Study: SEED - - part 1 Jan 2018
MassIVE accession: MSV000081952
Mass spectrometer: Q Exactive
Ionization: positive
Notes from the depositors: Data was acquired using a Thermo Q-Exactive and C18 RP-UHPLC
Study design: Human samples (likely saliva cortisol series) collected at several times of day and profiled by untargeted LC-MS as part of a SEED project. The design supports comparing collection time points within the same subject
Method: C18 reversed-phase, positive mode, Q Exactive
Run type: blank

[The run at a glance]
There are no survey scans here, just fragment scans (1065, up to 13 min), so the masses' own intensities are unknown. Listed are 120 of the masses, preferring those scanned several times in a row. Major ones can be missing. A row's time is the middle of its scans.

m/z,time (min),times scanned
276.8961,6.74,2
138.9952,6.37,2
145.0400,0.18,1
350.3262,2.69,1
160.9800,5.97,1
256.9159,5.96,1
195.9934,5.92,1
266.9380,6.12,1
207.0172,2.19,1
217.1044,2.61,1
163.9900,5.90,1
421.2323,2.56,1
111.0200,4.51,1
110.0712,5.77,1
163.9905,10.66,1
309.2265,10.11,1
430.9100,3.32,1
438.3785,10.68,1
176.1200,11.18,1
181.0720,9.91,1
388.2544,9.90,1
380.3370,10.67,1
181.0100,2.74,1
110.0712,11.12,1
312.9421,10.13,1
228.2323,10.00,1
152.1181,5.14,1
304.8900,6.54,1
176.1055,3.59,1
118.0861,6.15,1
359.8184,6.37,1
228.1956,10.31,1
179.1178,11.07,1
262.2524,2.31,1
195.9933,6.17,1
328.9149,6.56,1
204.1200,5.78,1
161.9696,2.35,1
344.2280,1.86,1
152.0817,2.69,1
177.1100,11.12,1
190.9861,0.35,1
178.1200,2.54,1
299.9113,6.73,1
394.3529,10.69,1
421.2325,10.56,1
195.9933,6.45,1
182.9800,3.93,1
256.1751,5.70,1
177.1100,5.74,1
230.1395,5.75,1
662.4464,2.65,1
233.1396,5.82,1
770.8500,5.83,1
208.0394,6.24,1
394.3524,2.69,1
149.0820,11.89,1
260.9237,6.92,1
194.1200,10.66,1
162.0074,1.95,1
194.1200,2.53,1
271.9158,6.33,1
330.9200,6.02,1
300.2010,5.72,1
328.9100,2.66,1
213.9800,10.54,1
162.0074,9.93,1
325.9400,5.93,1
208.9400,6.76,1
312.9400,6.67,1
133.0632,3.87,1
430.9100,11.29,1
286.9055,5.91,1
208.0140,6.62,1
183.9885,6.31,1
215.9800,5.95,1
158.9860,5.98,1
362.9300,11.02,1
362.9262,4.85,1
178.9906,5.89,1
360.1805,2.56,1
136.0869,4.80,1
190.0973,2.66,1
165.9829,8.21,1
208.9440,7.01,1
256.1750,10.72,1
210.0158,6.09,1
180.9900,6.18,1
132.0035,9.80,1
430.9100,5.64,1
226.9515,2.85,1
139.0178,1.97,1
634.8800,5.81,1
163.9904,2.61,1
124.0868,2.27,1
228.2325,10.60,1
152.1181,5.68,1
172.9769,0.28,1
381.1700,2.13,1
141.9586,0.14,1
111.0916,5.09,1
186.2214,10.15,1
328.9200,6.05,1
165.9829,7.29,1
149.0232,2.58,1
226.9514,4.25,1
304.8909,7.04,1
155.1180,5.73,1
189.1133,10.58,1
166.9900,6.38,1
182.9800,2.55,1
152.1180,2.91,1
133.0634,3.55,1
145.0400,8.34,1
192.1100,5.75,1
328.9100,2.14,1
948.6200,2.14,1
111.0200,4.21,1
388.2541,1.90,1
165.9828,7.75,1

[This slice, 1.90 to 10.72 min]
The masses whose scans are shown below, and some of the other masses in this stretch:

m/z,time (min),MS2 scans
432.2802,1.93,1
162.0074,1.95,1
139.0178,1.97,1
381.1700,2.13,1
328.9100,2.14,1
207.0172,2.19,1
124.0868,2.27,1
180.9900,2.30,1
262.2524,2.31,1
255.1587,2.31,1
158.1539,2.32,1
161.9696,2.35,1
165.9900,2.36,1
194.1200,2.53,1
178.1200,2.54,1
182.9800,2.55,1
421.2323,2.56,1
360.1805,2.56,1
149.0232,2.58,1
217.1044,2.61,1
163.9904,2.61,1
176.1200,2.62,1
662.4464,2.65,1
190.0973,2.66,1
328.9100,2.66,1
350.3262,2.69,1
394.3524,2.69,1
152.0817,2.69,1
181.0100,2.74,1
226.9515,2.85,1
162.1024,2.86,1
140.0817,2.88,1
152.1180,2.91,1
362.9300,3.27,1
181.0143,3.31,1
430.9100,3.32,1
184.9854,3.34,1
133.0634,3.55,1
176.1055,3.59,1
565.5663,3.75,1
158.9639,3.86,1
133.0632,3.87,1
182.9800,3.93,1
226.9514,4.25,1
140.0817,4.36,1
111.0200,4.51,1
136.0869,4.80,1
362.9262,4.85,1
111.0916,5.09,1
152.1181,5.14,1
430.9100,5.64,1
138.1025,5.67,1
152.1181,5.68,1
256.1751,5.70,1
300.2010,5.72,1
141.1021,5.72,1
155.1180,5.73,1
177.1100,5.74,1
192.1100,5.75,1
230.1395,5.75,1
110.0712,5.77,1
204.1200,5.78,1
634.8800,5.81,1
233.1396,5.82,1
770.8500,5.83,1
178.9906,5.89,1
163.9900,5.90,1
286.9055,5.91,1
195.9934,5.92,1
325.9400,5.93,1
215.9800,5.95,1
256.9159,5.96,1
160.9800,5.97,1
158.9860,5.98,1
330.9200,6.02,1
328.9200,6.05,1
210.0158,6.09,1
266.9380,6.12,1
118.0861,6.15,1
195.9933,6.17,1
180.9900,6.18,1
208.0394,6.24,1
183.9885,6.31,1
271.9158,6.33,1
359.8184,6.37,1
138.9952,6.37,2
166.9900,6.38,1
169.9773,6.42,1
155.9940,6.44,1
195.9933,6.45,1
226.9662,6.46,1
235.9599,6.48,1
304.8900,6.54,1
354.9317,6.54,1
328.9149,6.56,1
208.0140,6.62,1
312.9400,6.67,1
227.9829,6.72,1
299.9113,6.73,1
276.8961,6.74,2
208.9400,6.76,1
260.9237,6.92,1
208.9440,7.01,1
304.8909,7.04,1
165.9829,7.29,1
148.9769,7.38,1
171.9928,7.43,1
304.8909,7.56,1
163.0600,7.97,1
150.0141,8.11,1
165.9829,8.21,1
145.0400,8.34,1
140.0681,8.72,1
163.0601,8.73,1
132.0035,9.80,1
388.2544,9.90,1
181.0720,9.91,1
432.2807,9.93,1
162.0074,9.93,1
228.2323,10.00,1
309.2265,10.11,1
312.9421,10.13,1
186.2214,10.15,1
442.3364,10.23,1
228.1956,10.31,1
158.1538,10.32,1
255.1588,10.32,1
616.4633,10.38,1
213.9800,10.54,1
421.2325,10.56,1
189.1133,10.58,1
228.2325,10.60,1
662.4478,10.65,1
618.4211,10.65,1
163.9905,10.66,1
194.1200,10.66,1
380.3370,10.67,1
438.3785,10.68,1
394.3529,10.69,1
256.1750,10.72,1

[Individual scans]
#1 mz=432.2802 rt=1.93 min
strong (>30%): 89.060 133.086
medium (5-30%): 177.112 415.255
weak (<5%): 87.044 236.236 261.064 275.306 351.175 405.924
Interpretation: Nonaethylene glycol, OCCOCCOCCOCCOCCOCCOCCOCCOCCO or a close isomer (C18H38O10, [M+NH4]+). Likely class: Organooxygen compounds.
Structure candidates for C18H38O10 [M+NH4]+, most likely first: Nonaethylene glycol, OCCOCCOCCOCCOCCOCCOCCOCCOCCO 0.43 | something else 0.57
Annotated peaks: m/z 415.255 C18H39O10+ loss of NH3 | m/z 177.112 C8H17O4+ | m/z 133.086 C6H13O3+ | m/z 89.060 C4H9O2+

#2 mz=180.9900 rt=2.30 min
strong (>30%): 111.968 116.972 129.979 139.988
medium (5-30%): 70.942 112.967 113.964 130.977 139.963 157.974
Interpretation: Likely inorganic or metal-containing ion.

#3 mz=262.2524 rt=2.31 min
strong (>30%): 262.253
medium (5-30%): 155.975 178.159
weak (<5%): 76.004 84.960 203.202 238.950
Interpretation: Tentative composition C18H32N+.

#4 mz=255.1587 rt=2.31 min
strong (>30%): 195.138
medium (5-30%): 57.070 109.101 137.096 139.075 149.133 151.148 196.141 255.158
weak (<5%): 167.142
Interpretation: Ion C14H23O4+, likely [M+H]+ of C14H22O4; structure open.
Annotated peaks: m/z 255.158 C14H23O4+ (precursor) | m/z 195.138 C12H19O2+ loss of C2H4O2 | m/z 151.148 C11H19+ | m/z 149.133 C11H17+ | m/z 139.075 C8H11O2+ | m/z 137.096 C9H13O+ | m/z 109.101 C8H13+ | m/z 57.070 C4H9+

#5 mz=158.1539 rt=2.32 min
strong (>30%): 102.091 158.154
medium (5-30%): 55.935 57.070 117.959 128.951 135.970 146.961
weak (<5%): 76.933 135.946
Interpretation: Ion C9H20NO+, likely [M+H]+ of C9H19NO; structure open.
Annotated peaks: m/z 158.154 C9H20NO+ (precursor) | m/z 102.091 C5H12NO+ loss of C4H8 | m/z 57.070 C4H9+

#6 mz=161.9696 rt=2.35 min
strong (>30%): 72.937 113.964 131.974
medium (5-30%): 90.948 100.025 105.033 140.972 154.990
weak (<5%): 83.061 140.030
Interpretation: Likely inorganic or metal-containing ion.

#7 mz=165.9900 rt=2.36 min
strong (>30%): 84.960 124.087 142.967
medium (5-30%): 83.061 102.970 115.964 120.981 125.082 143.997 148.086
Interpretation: No confident match or formula.

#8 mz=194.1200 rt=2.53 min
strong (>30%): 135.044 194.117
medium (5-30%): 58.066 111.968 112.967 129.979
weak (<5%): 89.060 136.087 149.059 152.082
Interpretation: Ion C11H16NO2+, likely [M+H]+ of C11H15NO2; structure open.
Structure candidates for C11H15NO2 [M+H]+, most likely first: Butyl 4-aminobenzoate, CCCCOC(=O)c1ccc(N)cc1 0.34 | pentyl pyridine-4-carboxylate, CCCCCOC(=O)c1ccncc1 0.04 | something else 0.62
Annotated peaks: m/z 194.117 C11H16NO2+ (precursor) | m/z 135.044 C8H7O2+ loss of C3H9N | m/z 58.066 C3H8N+

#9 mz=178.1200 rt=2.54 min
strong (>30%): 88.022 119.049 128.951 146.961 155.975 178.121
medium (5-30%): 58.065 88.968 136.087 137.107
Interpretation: Ion C11H16NO+, likely [M+H]+ of C11H15NO; structure open.

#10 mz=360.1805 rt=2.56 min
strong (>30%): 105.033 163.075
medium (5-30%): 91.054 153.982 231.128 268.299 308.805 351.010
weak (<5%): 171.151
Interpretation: Ion formula C20H26NO5+; adduct and structure open.
Annotated peaks: m/z 163.075 C10H11O2+ | m/z 105.033 C7H5O+ | m/z 91.054 C7H7+

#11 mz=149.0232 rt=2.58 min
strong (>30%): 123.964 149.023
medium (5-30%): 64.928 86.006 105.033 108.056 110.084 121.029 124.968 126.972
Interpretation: Ion formula C8H5O3+; adduct and structure open.

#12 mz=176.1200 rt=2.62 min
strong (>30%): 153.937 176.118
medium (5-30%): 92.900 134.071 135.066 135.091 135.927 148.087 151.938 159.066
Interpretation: No confident match or formula.

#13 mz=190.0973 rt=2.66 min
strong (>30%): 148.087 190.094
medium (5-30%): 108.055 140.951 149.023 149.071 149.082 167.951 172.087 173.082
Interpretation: Precursor loses H2O to 172.087, C2H2O to 148.087.

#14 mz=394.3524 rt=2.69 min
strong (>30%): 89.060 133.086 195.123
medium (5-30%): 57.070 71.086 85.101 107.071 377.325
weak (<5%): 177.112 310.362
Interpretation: Ion C21H48NO5+, likely [M+NH4]+ of C21H44O5; structure open. Likely class: Organooxygen compounds.
Annotated peaks: m/z 377.325 C21H45O5+ loss of NH3 | m/z 195.123 C8H19O5+ | m/z 107.071 C4H11O3+ | m/z 85.101 C6H13+ | m/z 71.086 C5H11+ | m/z 57.070 C4H9+

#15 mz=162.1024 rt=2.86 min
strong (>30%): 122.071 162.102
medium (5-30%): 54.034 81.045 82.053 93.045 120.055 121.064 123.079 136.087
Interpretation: Tentative composition C9H12N3+.
Annotated peaks: m/z 162.102 C9H12N3+ (precursor) | m/z 136.087 C7H10N3+ loss of C2H2 | m/z 123.079 C6H9N3+• | m/z 122.071 C6H8N3+ loss of C3H4 | m/z 121.064 C6H7N3+• | m/z 120.055 C6H6N3+ loss of C3H6 | m/z 93.045 C5H5N2+ loss of C4H7N | m/z 81.045 C4H5N2+ loss of C5H7N | m/z 54.034 C3H4N+

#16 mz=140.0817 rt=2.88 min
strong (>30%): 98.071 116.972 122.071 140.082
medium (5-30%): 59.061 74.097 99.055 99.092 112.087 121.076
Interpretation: Ion C6H10N3O+, likely [M+H]+ of C6H9N3O; structure open.

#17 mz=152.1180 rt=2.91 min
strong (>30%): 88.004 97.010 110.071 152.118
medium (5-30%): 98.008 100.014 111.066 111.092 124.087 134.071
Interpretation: Tentative composition C8H14N3+.

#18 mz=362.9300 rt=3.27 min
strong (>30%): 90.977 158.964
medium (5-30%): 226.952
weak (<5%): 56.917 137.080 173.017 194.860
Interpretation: Likely salt cluster ion.

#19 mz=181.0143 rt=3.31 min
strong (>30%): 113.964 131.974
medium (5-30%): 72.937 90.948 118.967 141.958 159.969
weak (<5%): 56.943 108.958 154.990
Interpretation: Likely inorganic or metal-containing ion.

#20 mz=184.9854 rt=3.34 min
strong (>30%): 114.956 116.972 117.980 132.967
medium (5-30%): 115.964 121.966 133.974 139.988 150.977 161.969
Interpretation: Likely inorganic or metal-containing ion.

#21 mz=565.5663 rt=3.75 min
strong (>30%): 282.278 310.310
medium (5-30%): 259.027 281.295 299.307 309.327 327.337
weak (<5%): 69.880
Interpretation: Ion C36H73N2O2+, likely [M+H]+ of C36H72N2O2; structure open. Likely class: Fatty Acyls.
Structure candidates for C36H72N2O2 [M+H]+, most likely first: N-[2-(hexadecanoylamino)ethyl]octadecanamide, CCCCCCCCCCCCCCCCCC(=O)NCCNC(=O)CCCCCCCCCCCCCCC 0.61 | something else 0.39
Annotated peaks: m/z 327.337 C20H43N2O+ | m/z 310.310 C20H40NO+ | m/z 309.327 C20H41N2+ | m/z 299.307 C18H39N2O+ | m/z 282.278 C18H36NO+ | m/z 281.295 C18H37N2+

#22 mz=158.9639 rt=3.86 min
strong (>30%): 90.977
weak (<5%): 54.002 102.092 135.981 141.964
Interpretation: Likely salt cluster ion.

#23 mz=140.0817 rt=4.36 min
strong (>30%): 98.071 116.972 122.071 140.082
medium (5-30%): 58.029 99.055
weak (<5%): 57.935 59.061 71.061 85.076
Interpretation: Ion C6H10N3O+, likely [M+H]+ of C6H9N3O; structure open.
Annotated peaks: m/z 140.082 C6H10N3O+ (precursor) | m/z 122.071 C6H8N3+ loss of H2O | m/z 99.055 C4H7N2O+ loss of C2H3N | m/z 98.071 C4H8N3+ loss of C2H2O | m/z 85.076 C4H9N2+ loss of C2HNO | m/z 71.061 C3H7N2+ loss of C3H3NO | m/z 58.029 C2H4NO+ loss of C4H6N2

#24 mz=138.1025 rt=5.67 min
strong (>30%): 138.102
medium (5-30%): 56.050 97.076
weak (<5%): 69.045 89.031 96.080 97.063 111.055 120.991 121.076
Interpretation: Ion formula C7H12N3+; adduct and structure open.
Annotated peaks: m/z 138.102 C7H12N3+ (precursor) | m/z 121.076 C7H9N2+ loss of NH3 | m/z 97.076 C5H9N2+ loss of C2H3N | m/z 96.080 C6H10N+ loss of CH2N2 | m/z 69.045 C3H5N2+ loss of C4H7N | m/z 56.050 C3H6N+ loss of C4H6N2

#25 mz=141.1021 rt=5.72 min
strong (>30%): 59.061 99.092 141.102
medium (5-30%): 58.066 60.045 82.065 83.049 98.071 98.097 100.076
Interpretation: Ion formula C7H13N2O+; adduct and structure open.
Annotated peaks: m/z 141.102 C7H13N2O+ (precursor) | m/z 100.076 C5H10NO+ loss of C2H3N | m/z 99.092 C5H11N2+ loss of C2H2O | m/z 98.097 C6H12N+ loss of HNCO | m/z 83.049 C5H7O+ loss of C2H6N2 | m/z 82.065 C5H8N+ loss of C2H5NO | m/z 60.045 C2H6NO+ loss of C5H7N | m/z 59.061 C2H7N2+ loss of C5H6O | m/z 58.066 C3H8N+ loss of C4H5NO

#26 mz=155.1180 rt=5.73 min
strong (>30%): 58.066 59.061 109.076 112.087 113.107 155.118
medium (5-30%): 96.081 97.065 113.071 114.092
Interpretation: Ion formula C8H15N2O+; adduct and structure open.
Annotated peaks: m/z 155.118 C8H15N2O+ (precursor) | m/z 114.092 C6H12NO+ loss of C2H3N | m/z 113.107 C6H13N2+ loss of C2H2O | m/z 113.071 C5H9N2O+ loss of C3H6 | m/z 109.076 C6H9N2+ loss of C2H6O | m/z 97.065 C6H9O+ loss of C2H6N2 | m/z 96.081 C6H10N+ loss of C2H5NO | m/z 59.061 C2H7N2+ loss of C6H8O | m/z 58.066 C3H8N+ loss of C5H7NO

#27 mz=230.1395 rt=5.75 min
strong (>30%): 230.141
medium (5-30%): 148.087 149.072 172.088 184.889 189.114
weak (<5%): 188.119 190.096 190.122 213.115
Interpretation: Ion formula C12H16N5+; adduct and structure open.
Annotated peaks: m/z 230.141 C12H16N5+ (precursor) | m/z 190.122 C10H14N4+• | m/z 189.114 C10H13N4+ loss of C2H3N | m/z 172.088 C10H10N3+ loss of C2H6N2 | m/z 148.087 C8H10N3+ loss of C4H6N2

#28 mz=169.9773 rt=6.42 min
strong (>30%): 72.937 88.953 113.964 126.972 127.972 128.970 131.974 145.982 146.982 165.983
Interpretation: Likely inorganic or metal-containing ion.

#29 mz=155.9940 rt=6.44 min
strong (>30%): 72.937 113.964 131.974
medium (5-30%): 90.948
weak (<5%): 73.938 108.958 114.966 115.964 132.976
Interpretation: Likely inorganic or metal-containing ion.

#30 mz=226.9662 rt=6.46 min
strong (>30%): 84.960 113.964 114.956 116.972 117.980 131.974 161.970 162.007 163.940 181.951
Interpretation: Likely inorganic or metal-containing ion.

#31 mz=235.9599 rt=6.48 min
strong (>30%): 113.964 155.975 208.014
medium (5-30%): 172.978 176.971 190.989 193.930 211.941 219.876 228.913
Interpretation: Likely inorganic or metal-containing ion.

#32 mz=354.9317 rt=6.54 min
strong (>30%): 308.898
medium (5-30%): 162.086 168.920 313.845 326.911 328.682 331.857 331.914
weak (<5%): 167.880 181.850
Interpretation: Likely inorganic or metal-containing ion.

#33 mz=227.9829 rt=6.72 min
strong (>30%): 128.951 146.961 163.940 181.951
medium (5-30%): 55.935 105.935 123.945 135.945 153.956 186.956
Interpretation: Likely inorganic or metal-containing ion.

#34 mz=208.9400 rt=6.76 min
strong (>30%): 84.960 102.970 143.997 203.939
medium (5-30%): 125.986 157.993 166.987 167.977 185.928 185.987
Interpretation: Likely inorganic or metal-containing ion.

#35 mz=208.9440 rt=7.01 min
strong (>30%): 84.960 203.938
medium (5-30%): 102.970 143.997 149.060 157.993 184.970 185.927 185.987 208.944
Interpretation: Likely inorganic or metal-containing ion.

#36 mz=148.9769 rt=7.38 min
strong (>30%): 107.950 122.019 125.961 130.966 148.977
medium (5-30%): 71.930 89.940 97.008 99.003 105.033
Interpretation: Likely inorganic or metal-containing ion.

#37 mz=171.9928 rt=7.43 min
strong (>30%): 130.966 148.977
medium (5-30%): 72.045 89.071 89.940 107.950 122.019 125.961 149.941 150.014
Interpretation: Likely inorganic or metal-containing ion.

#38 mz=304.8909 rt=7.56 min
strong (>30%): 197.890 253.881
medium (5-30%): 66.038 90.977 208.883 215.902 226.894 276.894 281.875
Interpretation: Likely inorganic or metal-containing ion.

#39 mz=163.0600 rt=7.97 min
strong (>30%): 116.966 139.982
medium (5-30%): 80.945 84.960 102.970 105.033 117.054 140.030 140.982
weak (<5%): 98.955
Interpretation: Tentative composition C6H11O5+. The call may need more than this one scan. Much of the strong signal is not assigned to this ion.

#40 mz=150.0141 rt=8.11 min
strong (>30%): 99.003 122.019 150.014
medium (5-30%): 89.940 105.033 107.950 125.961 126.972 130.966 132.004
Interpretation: Precursor loses H2O to 132.004, CO to 122.019.

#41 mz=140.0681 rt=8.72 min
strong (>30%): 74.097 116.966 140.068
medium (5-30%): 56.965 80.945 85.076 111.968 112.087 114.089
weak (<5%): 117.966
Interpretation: Unassigned.

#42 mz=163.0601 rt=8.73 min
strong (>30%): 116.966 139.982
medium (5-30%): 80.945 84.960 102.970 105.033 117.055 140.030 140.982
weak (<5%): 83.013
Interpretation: Tentative composition C6H11O5+. The call may need more than this one scan. Much of the strong signal is not assigned to this ion.

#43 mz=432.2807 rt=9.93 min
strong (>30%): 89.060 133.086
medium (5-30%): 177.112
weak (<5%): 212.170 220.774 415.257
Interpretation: Nonaethylene glycol, OCCOCCOCCOCCOCCOCCOCCOCCOCCO or a close isomer (C18H38O10, [M+NH4]+). Likely class: Organooxygen compounds.
Structure candidates for C18H38O10 [M+NH4]+, most likely first: Nonaethylene glycol, OCCOCCOCCOCCOCCOCCOCCOCCOCCO 0.44 | something else 0.56
Annotated peaks: m/z 177.112 C8H17O4+ | m/z 133.086 C6H13O3+ | m/z 89.060 C4H9O2+

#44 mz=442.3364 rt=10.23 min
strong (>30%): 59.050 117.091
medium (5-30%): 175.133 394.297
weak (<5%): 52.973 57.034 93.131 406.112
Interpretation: PPG (7), CC(O)COC(C)COC(C)COC(C)COC(C)COC(C)COC(C)CO or a close isomer (C21H44O8, [M+NH4]+). Likely class: Organooxygen compounds.
Structure candidates for C21H44O8 [M+NH4]+, most likely first: PPG (7), CC(O)COC(C)COC(C)COC(C)COC(C)COC(C)COC(C)CO 0.42 | CC(O)COCC(C)OCC(C)OCC(C)OCC(C)OCC(C)OCC(C)O 0.03 | something else 0.55
Annotated peaks: m/z 175.133 C9H19O3+ | m/z 117.091 C6H13O2+ | m/z 59.050 C3H7O+ | m/z 57.034 C3H5O+

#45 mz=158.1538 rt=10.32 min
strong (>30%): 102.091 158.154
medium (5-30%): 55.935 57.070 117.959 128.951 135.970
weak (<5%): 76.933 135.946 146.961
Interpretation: Ion C9H20NO+, likely [M+H]+ of C9H19NO; structure open.
Annotated peaks: m/z 158.154 C9H20NO+ (precursor) | m/z 102.091 C5H12NO+ loss of C4H8 | m/z 57.070 C4H9+

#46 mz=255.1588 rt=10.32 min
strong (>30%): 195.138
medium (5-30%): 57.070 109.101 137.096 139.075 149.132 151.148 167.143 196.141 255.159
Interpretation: Ion C14H23O4+, likely [M+H]+ of C14H22O4; structure open.
Annotated peaks: m/z 255.159 C14H23O4+ (precursor) | m/z 195.138 C12H19O2+ loss of C2H4O2 | m/z 167.143 C11H19O+ loss of C3H4O3 | m/z 151.148 C11H19+ | m/z 149.132 C11H17+ | m/z 139.075 C8H11O2+ | m/z 137.096 C9H13O+ | m/z 109.101 C8H13+ | m/z 57.070 C4H9+

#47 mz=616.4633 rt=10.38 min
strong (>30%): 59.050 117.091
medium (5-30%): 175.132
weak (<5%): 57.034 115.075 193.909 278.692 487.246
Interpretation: PPG (10), CC(O)COC(C)COC(C)COC(C)COC(C)COC(C)COC(C)COC(C)COC(C)COC(C)CO or a close isomer (C30H62O11, [M+NH4]+). Likely class: Organooxygen compounds.
Structure candidates for C30H62O11 [M+NH4]+, most likely first: PPG (10), CC(O)COC(C)COC(C)COC(C)COC(C)COC(C)COC(C)COC(C)COC(C)COC(C)CO 0.41 | CC(O)COC(C)COC(C)COC(C)COC(C)COCC(C)OCC(C)OCC(C)OCC(C)OCC(C)O 0.06 | something else 0.53
Annotated peaks: m/z 175.132 C9H19O3+ | m/z 117.091 C6H13O2+ | m/z 115.075 C6H11O2+ | m/z 59.050 C3H7O+ | m/z 57.034 C3H5O+

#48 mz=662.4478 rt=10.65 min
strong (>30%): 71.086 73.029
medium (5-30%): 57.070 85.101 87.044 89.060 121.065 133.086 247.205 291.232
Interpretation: Ion C34H64NO11+, likely [M+NH4]+ of C34H60O11; structure open. Likely class: Benzene and substituted derivatives.
Structure candidates for C34H60O11 [M+NH4]+, most likely first: CCCCCCCCCc1ccc(OCCOCCOCCOCCOCCOCCOCCOCCOCCOC=O)cc1 (in silico) 0.14 | CCCCCCCCCc1ccc(OCCOCCOCCOCCOCCOCCOCCOCCOCCC(=O)O)cc1 0.13 | CCCCCCCCCc1ccc(OCCOCCOCCOCCOCCOCCOCCOCCOCC(=O)OC)cc1 0.05 | something else 0.68
Annotated peaks: m/z 291.232 C19H31O2+ | m/z 247.205 C17H27O+ | m/z 133.086 C6H13O3+ | m/z 121.065 C8H9O+ | m/z 89.060 C4H9O2+ | m/z 87.044 C4H7O2+ | m/z 85.101 C6H13+ | m/z 73.029 C3H5O2+ | m/z 71.086 C5H11+ | m/z 57.070 C4H9+

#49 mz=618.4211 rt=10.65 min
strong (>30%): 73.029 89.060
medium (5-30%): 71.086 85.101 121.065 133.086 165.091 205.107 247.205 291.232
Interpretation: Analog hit: Nonoxynol-9 | CCCCCCCCCc1ccc(OCCOCCOCCOCCOCCOCCOCCOCCOCCO)cc1 | [M+NH4]+ | delta -16.0313 | -CH4. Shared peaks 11, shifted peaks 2. Ion C32H60NO10+, neutral C32H56O10. The formula is firmer than the structure.
Annotated peaks: m/z 291.232 C19H31O2+ | m/z 247.205 C17H27O+ | m/z 205.107 C9H17O5+ | m/z 165.091 C10H13O2+ | m/z 133.086 C6H13O3+ | m/z 121.065 C8H9O+ | m/z 89.060 C4H9O2+ | m/z 85.101 C6H13+ | m/z 73.029 C3H5O2+ | m/z 71.086 C5H11+

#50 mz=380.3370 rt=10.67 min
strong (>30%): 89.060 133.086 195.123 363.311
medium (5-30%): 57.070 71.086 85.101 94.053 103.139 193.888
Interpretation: 3,6,9,12-Tetraoxatetracosan-1-ol, CCCCCCCCCCCCOCCOCCOCCOCCO or a close isomer (C20H42O5, [M+NH4]+). Likely class: Organooxygen compounds.
Structure candidates for C20H42O5 [M+NH4]+, most likely first: 3,6,9,12-Tetraoxatetracosan-1-ol, CCCCCCCCCCCCOCCOCCOCCOCCO 0.39 | 2-[2-[2-[2-(5-methylundecoxy)ethoxy]ethoxy]ethoxy]ethanol, CCCCCCC(C)CCCCOCCOCCOCCOCCO 0.05 | something else 0.56
Annotated peaks: m/z 363.311 C20H43O5+ loss of NH3 | m/z 195.123 C8H19O5+ | m/z 85.101 C6H13+ | m/z 71.086 C5H11+ | m/z 57.070 C4H9+

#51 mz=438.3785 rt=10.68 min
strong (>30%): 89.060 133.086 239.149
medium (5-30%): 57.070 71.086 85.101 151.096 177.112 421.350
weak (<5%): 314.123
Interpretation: Ion C23H52NO6+, likely [M+NH4]+ of C23H48O6; structure open. Likely class: Organooxygen compounds.
Annotated peaks: m/z 239.149 C10H23O6+ | m/z 151.096 C6H15O4+ | m/z 85.101 C6H13+ | m/z 71.086 C5H11+ | m/z 57.070 C4H9+

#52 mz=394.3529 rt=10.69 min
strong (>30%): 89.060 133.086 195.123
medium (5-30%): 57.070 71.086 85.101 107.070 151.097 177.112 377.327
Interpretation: Ion C21H48NO5+, likely [M+NH4]+ of C21H44O5; structure open. Likely class: Organooxygen compounds.
Annotated peaks: m/z 377.327 C21H45O5+ loss of NH3 | m/z 195.123 C8H19O5+ | m/z 151.097 C6H15O4+ | m/z 107.070 C4H11O3+ | m/z 85.101 C6H13+ | m/z 71.086 C5H11+ | m/z 57.070 C4H9+

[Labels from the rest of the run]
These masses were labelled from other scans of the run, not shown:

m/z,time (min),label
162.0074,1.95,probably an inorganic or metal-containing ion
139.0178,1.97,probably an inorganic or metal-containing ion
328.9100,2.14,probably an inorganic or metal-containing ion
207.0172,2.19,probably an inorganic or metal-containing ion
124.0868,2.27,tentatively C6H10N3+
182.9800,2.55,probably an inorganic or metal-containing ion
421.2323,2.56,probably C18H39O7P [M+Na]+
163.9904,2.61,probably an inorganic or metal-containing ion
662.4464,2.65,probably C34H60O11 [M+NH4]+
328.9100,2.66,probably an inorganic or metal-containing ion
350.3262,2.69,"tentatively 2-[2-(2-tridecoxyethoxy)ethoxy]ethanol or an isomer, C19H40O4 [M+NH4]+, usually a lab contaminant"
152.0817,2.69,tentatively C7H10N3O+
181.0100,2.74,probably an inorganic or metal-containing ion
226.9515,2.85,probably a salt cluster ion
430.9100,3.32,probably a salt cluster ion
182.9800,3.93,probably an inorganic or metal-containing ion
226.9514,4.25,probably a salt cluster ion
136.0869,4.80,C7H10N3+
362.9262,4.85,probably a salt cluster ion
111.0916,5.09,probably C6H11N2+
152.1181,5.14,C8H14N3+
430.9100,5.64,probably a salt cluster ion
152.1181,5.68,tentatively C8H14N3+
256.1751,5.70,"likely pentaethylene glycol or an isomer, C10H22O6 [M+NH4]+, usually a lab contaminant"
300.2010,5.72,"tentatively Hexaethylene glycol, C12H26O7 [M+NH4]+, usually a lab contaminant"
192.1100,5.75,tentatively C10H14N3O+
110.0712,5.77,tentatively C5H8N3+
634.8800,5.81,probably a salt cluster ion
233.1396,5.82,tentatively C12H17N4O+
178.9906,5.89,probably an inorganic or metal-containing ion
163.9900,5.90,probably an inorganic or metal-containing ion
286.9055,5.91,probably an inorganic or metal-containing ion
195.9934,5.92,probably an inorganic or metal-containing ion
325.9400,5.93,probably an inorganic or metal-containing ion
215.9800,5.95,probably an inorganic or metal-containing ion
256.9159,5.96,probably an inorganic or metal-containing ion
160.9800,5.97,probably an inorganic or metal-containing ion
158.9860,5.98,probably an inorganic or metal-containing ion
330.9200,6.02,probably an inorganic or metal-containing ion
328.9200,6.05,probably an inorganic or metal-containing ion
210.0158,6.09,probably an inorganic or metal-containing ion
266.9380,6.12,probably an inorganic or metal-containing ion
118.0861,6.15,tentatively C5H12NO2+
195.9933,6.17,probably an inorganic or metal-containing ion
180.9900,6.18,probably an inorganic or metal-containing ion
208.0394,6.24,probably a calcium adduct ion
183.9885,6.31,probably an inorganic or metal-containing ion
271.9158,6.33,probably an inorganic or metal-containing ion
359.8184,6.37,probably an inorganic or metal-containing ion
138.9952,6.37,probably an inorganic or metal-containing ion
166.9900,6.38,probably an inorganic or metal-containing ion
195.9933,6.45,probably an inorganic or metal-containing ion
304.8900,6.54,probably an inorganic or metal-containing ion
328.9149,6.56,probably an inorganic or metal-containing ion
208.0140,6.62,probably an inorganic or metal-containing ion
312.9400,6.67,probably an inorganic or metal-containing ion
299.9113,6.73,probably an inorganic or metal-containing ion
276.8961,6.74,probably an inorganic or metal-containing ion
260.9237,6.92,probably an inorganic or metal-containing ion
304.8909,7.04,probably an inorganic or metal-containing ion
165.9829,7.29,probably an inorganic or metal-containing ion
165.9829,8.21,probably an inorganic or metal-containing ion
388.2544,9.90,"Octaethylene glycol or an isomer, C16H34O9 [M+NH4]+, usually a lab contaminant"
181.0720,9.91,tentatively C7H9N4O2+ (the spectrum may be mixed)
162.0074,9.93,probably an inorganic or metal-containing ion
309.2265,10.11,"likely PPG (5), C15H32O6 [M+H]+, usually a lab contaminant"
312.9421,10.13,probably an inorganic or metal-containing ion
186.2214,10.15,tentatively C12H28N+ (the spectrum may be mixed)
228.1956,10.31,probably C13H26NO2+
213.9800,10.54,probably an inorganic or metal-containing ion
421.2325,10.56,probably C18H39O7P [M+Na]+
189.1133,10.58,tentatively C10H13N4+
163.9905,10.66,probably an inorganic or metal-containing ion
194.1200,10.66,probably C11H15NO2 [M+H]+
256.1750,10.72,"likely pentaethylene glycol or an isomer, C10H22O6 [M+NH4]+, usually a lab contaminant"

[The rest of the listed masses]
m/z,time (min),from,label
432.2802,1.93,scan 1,"Nonaethylene glycol or an isomer, C18H38O10 [M+NH4]+, usually a lab contaminant"
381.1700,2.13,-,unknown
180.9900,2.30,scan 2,probably an inorganic or metal-containing ion
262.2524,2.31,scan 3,tentatively C18H32N+
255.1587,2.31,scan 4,probably C14H22O4 [M+H]+
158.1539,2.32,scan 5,probably C9H19NO [M+H]+
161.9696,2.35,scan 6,probably an inorganic or metal-containing ion
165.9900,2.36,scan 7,unknown
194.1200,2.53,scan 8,probably C11H15NO2 [M+H]+
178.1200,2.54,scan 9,probably C11H15NO [M+H]+
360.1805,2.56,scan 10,C20H26NO5+
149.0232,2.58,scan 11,probably C8H5O3+
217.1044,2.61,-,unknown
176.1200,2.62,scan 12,unknown
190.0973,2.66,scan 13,unknown
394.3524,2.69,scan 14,probably C21H44O5 [M+NH4]+
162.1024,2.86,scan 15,tentatively C9H12N3+
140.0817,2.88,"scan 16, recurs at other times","probably C6H9N3O [M+H]+ (perhaps background, or a peak's tail)"
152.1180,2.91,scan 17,tentatively C8H14N3+
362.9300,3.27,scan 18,probably a salt cluster ion
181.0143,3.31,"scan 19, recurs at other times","probably an inorganic or metal-containing ion (perhaps background, or a peak's tail)"
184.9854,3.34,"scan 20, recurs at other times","probably an inorganic or metal-containing ion (perhaps background, or a peak's tail)"
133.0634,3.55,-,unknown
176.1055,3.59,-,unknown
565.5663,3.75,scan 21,probably C36H72N2O2 [M+H]+
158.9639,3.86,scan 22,probably a salt cluster ion
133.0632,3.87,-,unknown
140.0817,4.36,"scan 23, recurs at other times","probably C6H9N3O [M+H]+ (perhaps background, or a peak's tail)"
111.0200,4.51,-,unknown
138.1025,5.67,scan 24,C7H12N3+
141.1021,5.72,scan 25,C7H13N2O+
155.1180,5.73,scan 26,C8H15N2O+
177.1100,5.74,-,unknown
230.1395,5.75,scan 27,C12H16N5+
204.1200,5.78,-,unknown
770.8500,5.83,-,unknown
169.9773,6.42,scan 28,probably an inorganic or metal-containing ion
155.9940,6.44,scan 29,probably an inorganic or metal-containing ion
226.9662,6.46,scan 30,probably an inorganic or metal-containing ion
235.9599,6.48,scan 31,probably an inorganic or metal-containing ion
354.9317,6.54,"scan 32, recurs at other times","probably an inorganic or metal-containing ion (perhaps background, or a peak's tail)"
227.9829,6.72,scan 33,probably an inorganic or metal-containing ion
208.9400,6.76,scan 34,probably an inorganic or metal-containing ion
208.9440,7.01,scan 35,probably an inorganic or metal-containing ion
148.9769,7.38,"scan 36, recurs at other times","probably an inorganic or metal-containing ion (perhaps background, or a peak's tail)"
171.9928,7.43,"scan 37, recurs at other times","probably an inorganic or metal-containing ion (perhaps background, or a peak's tail)"
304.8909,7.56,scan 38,probably an inorganic or metal-containing ion
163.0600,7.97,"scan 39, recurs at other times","tentatively C6H11O5+ (the spectrum may be mixed) (perhaps background, or a peak's tail)"
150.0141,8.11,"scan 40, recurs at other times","unknown (perhaps background, or a peak's tail)"
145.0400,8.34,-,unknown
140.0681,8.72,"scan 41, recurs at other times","unknown (perhaps background, or a peak's tail)"
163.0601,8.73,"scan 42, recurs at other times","tentatively C6H11O5+ (the spectrum may be mixed) (perhaps background, or a peak's tail)"
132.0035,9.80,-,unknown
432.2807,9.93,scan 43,"Nonaethylene glycol or an isomer, C18H38O10 [M+NH4]+, usually a lab contaminant"
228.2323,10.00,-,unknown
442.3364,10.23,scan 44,"PPG (7) or an isomer, C21H44O8 [M+NH4]+, usually a lab contaminant"
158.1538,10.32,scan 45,probably C9H19NO [M+H]+
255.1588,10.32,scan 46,probably C14H22O4 [M+H]+
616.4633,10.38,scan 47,"PPG (10) or an isomer, C30H62O11 [M+NH4]+, usually a lab contaminant"
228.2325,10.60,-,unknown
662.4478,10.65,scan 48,probably C34H60O11 [M+NH4]+
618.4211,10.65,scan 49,probably C32H56O10 [M+NH4]+
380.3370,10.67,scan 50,"3,6,9,12-Tetraoxatetracosan-1-ol or an isomer, C20H42O5 [M+NH4]+, usually a lab contaminant"
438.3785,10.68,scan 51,probably C23H48O6 [M+NH4]+
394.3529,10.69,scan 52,probably C21H44O5 [M+NH4]+